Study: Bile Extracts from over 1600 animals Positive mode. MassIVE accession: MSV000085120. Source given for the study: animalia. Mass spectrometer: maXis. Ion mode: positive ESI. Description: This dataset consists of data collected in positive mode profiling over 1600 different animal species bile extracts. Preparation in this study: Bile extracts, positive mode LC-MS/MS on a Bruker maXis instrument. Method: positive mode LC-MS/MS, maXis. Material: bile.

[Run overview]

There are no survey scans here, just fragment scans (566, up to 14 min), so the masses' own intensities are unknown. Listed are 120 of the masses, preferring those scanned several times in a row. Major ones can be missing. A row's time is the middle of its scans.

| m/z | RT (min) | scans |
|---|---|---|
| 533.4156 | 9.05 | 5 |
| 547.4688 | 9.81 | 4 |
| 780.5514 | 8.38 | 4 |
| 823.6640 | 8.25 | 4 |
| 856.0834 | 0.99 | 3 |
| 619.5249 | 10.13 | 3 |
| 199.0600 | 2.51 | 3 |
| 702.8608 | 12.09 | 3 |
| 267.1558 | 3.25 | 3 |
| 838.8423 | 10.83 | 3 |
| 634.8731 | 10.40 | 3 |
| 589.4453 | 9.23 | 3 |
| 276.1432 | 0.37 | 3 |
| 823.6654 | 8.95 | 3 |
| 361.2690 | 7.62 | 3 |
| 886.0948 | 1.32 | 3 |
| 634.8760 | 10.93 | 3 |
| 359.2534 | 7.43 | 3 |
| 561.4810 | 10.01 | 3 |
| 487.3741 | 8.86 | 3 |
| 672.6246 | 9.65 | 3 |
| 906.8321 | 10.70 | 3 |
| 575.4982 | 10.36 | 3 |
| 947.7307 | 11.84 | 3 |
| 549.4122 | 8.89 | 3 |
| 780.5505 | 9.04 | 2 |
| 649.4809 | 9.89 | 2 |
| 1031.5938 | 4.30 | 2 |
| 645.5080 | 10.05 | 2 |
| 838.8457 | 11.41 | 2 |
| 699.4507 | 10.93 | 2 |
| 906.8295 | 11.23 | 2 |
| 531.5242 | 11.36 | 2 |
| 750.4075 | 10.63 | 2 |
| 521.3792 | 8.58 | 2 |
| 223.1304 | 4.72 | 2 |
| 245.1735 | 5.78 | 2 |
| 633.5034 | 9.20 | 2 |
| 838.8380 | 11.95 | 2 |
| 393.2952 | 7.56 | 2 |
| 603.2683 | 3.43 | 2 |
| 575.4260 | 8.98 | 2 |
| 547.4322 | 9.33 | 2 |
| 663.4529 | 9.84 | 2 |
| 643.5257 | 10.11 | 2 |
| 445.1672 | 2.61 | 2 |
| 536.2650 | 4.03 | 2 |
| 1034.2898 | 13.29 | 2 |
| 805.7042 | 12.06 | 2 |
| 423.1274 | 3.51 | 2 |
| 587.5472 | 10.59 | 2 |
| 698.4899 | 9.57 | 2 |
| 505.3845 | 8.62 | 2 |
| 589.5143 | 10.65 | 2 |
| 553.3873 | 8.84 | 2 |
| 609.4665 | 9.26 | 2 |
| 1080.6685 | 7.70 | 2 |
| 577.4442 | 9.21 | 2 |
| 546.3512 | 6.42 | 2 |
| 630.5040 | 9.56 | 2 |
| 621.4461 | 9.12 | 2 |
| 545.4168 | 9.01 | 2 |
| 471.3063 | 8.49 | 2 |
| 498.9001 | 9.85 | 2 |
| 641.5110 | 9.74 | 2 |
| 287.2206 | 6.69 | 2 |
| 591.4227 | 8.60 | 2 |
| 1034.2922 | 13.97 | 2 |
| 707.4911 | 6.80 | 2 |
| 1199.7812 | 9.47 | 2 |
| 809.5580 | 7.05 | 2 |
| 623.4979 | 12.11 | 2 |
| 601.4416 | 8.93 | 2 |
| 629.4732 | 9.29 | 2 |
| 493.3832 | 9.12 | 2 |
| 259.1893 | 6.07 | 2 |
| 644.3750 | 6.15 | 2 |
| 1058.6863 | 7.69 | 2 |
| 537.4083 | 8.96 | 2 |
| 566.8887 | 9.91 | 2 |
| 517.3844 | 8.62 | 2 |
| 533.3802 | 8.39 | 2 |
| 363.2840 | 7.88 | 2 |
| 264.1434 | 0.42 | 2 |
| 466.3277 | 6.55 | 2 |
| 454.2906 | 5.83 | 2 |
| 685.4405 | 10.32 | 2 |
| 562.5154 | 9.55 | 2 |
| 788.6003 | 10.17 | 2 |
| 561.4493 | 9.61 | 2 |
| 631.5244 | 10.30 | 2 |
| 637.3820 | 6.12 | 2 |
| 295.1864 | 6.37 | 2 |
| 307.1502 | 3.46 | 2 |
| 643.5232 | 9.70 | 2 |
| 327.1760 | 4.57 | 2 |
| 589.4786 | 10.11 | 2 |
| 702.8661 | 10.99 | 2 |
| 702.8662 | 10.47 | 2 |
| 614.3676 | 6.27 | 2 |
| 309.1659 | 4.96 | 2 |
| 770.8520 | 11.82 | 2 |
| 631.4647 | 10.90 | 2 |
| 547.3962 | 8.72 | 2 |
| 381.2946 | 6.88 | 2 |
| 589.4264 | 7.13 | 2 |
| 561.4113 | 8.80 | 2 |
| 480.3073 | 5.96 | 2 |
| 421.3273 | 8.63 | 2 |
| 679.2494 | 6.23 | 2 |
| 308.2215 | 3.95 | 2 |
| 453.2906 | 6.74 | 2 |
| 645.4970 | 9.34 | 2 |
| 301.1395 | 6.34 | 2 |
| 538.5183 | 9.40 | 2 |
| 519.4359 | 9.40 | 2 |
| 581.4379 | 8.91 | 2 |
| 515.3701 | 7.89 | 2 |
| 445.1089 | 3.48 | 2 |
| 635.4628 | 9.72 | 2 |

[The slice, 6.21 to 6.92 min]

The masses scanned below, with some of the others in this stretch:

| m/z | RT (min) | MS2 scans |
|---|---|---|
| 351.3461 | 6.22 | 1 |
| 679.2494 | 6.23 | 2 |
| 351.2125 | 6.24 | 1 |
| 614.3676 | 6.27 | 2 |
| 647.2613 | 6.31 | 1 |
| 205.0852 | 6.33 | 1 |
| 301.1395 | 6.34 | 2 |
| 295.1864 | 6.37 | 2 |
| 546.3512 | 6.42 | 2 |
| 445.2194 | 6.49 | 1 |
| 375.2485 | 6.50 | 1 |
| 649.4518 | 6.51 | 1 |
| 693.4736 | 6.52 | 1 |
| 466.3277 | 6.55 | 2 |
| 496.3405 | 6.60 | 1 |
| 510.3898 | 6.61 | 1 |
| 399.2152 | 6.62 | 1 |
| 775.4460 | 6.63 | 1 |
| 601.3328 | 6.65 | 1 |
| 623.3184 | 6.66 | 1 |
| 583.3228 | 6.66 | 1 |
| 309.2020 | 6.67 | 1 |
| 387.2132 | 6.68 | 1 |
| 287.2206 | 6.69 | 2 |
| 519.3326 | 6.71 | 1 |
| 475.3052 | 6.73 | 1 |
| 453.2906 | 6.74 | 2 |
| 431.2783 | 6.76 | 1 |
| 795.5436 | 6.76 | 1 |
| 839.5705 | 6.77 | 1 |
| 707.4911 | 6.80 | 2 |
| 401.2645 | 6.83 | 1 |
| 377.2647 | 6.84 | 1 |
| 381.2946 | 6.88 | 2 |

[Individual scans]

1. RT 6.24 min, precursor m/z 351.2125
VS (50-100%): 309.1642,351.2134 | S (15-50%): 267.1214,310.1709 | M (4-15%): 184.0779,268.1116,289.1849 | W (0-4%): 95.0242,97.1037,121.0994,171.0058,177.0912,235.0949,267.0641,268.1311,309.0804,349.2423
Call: Neutral losses: C3H6 to 309.1642. Ranked ion formulas (unconfirmed): C15H31N2O7+, score 0.12.

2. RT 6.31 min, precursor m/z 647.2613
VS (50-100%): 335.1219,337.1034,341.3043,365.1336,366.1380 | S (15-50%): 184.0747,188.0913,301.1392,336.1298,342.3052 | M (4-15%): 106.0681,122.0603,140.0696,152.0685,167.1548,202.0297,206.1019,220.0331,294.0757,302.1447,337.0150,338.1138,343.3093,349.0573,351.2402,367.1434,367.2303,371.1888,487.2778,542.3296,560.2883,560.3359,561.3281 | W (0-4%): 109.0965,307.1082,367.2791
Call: Tentative composition C38H40NaO8+. A better scan would help confirm this. (p = 0.78).
Annotated peaks:
  301.1392 = C16H22NaO4+
  335.1219 = C19H20NaO4+
  365.1336 = C20H22NaO5+

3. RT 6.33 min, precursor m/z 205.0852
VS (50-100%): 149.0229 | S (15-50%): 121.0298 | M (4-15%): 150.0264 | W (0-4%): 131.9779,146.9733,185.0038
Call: [M+H-H2O]+ of C12H14O4, probably Monobutyl phthalate, CCCCOC(=O)c1ccccc1C(=O)O. (p = 0.74). Class: Benzene and substituted derivatives. A better scan would help confirm this.
Annotated peaks:
  149.0229 = C8H5O3+ (piece *C(=O)c1ccccc1C(=O)O)
Chance of each structure for C12H14O4 [M+H-H2O]+:
  0.74 Monobutyl phthalate, CCCCOC(=O)c1ccccc1C(=O)O
  0.26 not listed

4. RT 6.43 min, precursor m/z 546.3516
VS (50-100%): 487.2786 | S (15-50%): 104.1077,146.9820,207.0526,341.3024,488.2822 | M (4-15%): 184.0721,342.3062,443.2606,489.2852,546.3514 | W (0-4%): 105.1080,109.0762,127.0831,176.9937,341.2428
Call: C26H54NO7P, [M+Na]+: LPC 18:0 or an isomer (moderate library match). (lysophosphatidylcholine).
Annotated peaks:
  104.1077 = C5H14NO+
  146.9820 = C2H5NaO4P+
  341.3024 = C21H41O3+
  487.2786 = C23H45NaO7P+ (C3H9N lost)
  546.3514 = C26H54NNaO7P+ precursor

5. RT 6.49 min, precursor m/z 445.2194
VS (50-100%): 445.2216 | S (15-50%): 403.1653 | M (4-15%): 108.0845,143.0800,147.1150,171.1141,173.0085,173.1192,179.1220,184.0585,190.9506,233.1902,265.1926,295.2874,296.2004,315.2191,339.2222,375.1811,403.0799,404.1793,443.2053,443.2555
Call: Tentative composition C20H38NaO7S+. A better scan would help confirm this.

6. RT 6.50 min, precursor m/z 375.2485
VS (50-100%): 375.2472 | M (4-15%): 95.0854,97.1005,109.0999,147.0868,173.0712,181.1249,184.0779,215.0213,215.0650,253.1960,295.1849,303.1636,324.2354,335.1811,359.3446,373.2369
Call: Composition C21H36NaO4+; not identified further. This ion alone may not settle the call.

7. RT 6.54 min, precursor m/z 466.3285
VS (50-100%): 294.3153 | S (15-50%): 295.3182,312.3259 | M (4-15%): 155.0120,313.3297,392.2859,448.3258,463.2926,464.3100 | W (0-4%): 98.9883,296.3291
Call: C23H49NO6P+; most likely C23H48NO6P as [M+H]+. No structure assigned. (p = 0.95). Class: Glycerophospholipids.
Annotated peaks:
  294.3153 = C20H40N+ (C3H9O6P lost)
  312.3259 = C20H42NO+ (C3H7O5P lost)
Chance of each structure for C23H48NO6P [M+H]+:
  0.09 CCCCCCCCC=CCCCCCCCCNCCOP(=O)(O)OCC(O)CO (in silico)
  0.91 not listed

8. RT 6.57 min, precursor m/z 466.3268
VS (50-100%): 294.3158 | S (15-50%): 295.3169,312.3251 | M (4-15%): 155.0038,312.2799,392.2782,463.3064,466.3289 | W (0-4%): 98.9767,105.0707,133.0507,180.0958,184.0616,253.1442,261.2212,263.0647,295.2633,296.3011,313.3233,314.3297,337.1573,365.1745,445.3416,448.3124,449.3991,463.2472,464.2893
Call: Tentatively the lipid LPE O-18:1 (C23H48NO6P, [M+H]+). A better scan would help confirm this. (p = 0.63).
Annotated peaks:
  294.3158 = C20H40N+ (C3H9O6P lost)
  312.3251 = C20H42NO+ (C3H7O5P lost)
  466.3289 = C23H49NO6P+ precursor

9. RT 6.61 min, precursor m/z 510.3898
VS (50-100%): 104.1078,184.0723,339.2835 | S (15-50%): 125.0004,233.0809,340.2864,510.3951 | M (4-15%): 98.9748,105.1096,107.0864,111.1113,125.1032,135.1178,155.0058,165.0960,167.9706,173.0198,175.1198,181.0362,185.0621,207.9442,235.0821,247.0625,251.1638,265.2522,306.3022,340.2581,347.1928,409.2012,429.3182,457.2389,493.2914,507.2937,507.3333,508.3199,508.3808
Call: C26H57NO6P+; most likely C26H56NO6P as [M+H]+. No structure assigned. (p = 0.78). Class: Glycerophospholipids.
Annotated peaks:
  104.1078 = C5H14NO+
  107.0864 = C8H11+
  125.0004 = C2H6O4P+
  135.1178 = C10H15+
  173.0198 = C3H10O6P+
  184.0723 = C5H15NO4P+
  251.1638 = C15H23O3+
  265.2522 = C18H33O+
  340.2581 = C16H39NO4P+ (C10H18O2 lost)
  510.3951 = C26H57NO6P+ precursor

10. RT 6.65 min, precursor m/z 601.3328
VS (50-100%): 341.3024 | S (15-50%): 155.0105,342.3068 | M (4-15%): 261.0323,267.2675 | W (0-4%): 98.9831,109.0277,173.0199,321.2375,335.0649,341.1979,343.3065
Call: Probably LPI 18:0, C27H53O12P, as [M+H]+. (p = 0.77).
Annotated peaks:
  155.0105 = C3H8O5P+
  267.2675 = C18H35O+
  341.3024 = C21H41O3+

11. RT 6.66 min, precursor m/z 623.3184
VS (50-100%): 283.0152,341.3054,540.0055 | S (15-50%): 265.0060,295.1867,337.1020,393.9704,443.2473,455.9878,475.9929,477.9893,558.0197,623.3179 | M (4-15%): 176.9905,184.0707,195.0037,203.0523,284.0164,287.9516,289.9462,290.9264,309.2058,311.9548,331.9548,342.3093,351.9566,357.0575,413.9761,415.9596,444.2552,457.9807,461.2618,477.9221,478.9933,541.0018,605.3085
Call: Elutes with scan 10, and together they fit one molecule, C27H53O12P, as [M+H]+ there and [M+Na]+ here. The ion is then C27H53NaO12P+.

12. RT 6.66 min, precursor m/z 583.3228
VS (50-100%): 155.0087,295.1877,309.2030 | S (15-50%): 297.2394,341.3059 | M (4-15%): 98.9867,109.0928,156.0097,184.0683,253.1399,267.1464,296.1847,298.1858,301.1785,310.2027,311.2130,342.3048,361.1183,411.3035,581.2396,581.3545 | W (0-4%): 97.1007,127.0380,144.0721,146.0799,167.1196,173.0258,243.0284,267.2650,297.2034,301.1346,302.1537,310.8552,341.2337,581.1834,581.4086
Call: Probably LPI 18:0, C27H53O12P, as [M+H-H2O]+. A better scan would help confirm this. (p = 0.74).
Annotated peaks:
  155.0087 = C3H8O5P+
  295.1877 = C17H27O4+
  297.2394 = C18H33O3+
  309.2030 = C18H29O4+
  341.3059 = C21H41O3+
  411.3035 = C24H44O3P+ (C3H8O8 lost)

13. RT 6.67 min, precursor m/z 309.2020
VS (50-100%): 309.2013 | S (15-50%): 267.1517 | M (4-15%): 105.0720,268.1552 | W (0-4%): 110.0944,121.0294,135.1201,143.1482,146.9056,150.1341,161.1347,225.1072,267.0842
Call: Tentative composition C16H30NaO4+. A better scan would help confirm this.

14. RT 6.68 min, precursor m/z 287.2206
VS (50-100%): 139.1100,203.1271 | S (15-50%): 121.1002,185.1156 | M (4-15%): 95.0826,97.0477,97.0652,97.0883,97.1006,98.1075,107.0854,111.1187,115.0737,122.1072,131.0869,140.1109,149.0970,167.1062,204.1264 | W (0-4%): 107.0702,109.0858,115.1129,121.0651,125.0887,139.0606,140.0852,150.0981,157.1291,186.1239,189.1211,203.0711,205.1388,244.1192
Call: C16H31O4+; most likely C16H30O4 as [M+H]+. No structure assigned. (p = 0.94). Class: Fatty Acyls.
Annotated peaks:
  97.0652 = C6H9O+ (C10H22O3 lost)
  97.1006 = C7H13+ (C9H18O4 lost)
  107.0854 = C8H11+
  115.0737 = C6H11O2+ (C10H20O2 lost)
  121.1002 = C9H13+
  139.1100 = C9H15O+ (C7H16O3 lost)
  149.0970 = C10H13O+
  185.1156 = C10H17O3+ (C6H14O lost)
  203.1271 = C10H19O4+ (C6H12 lost)

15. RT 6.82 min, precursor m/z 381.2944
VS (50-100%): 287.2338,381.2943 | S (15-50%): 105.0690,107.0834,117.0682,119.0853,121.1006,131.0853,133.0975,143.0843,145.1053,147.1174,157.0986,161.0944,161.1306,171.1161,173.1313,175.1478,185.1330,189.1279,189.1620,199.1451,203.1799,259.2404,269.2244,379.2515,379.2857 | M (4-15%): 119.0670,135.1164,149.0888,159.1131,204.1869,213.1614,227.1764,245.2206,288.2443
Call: By mass alone: 147.1174 C11H15+, 135.1164 C10H15+, 131.0853 C10H11+, 119.0853 C9H11+.

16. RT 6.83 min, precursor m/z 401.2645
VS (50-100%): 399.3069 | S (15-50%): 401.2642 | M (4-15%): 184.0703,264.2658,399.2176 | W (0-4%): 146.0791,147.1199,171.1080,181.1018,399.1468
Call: Tentative composition C23H38NaO4+. A better scan would help confirm this. Much of the strong signal is not assigned to this ion.

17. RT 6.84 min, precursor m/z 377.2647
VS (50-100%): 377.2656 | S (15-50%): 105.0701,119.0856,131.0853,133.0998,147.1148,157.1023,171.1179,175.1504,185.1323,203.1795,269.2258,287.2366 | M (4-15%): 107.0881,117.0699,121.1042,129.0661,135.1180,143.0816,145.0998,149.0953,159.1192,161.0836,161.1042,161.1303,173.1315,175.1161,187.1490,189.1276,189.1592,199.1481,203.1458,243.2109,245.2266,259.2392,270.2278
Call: Probably MG 18:2, C21H38O4, as [M+Na]+. This ion alone may not settle the call. (p = 0.85).
Annotated peaks:
  105.0701 = C8H9+
  117.0699 = C9H9+
  119.0856 = C9H11+
  131.0853 = C10H11+
  145.0998 = C11H13+
  149.0953 = C10H13O+
  171.1179 = C13H15+
  173.1315 = C13H17+
  185.1323 = C14H17+
  187.1490 = C14H19+
  189.1276 = C13H17O+
  199.1481 = C15H19+
  203.1795 = C15H23+
  243.2109 = C18H27+
  245.2266 = C18H29+
  269.2258 = C20H29+
  287.2366 = C20H31O+
  377.2656 = C21H38NaO4+ precursor

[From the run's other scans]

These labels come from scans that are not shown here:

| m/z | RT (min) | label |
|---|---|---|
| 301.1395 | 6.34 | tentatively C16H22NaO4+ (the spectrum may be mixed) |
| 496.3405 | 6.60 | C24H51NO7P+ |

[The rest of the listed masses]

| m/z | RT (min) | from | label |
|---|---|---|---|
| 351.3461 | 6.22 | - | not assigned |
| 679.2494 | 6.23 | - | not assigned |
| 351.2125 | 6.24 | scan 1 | not assigned |
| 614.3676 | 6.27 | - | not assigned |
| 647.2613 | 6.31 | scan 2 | tentatively C38H40NaO8+ |
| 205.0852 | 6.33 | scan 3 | likely Monobutyl phthalate, C12H14O4 [M+H-H2O]+, usually a lab contaminant |
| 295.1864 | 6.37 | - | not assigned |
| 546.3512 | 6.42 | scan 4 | tentatively LPC 18:0 or an isomer, C26H54NO7P [M+Na]+ |
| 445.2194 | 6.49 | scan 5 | tentatively C20H38NaO7S+ |
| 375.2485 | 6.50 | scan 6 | probably C21H36NaO4+ |
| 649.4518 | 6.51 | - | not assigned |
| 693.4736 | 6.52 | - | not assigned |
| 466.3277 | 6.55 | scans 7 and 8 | tentatively LPE O-18:1, C23H48NO6P [M+H]+ |
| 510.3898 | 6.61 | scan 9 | probably C26H56NO6P [M+H]+ |
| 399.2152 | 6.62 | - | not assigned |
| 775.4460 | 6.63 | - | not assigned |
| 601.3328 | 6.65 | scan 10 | likely LPI 18:0, C27H53O12P [M+H]+ |
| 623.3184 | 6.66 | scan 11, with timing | probably [M+Na]+ of the molecule that gives 601.3328 (likely LPI 18:0) |
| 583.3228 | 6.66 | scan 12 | likely LPI 18:0, C27H53O12P [M+H-H2O]+ |
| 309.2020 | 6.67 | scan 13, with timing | probably [M+Na]+ of the molecule that gives 287.2206 (C16H30O4) |
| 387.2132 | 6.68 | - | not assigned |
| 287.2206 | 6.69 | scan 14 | probably C16H30O4 [M+H]+ |
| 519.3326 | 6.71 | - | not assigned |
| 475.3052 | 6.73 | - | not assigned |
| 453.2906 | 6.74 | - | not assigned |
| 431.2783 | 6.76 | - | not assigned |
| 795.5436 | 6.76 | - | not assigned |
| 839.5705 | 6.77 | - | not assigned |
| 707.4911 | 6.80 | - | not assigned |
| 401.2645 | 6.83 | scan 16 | tentatively C23H38NaO4+ (the spectrum may be mixed) |
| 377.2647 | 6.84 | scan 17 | likely MG 18:2, C21H38O4 [M+Na]+ |
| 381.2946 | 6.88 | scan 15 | not assigned |

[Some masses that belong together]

- At 6.65 min, 2 masses probably come from one molecule, likely LPI 18:0 (C27H53O12P): 601.3328 [M+H]+ and 623.3184 [M+Na]+.
- At 6.69 min, 2 masses probably come from one molecule, C16H30O4: 287.2206 [M+H]+ and 309.2020 [M+Na]+.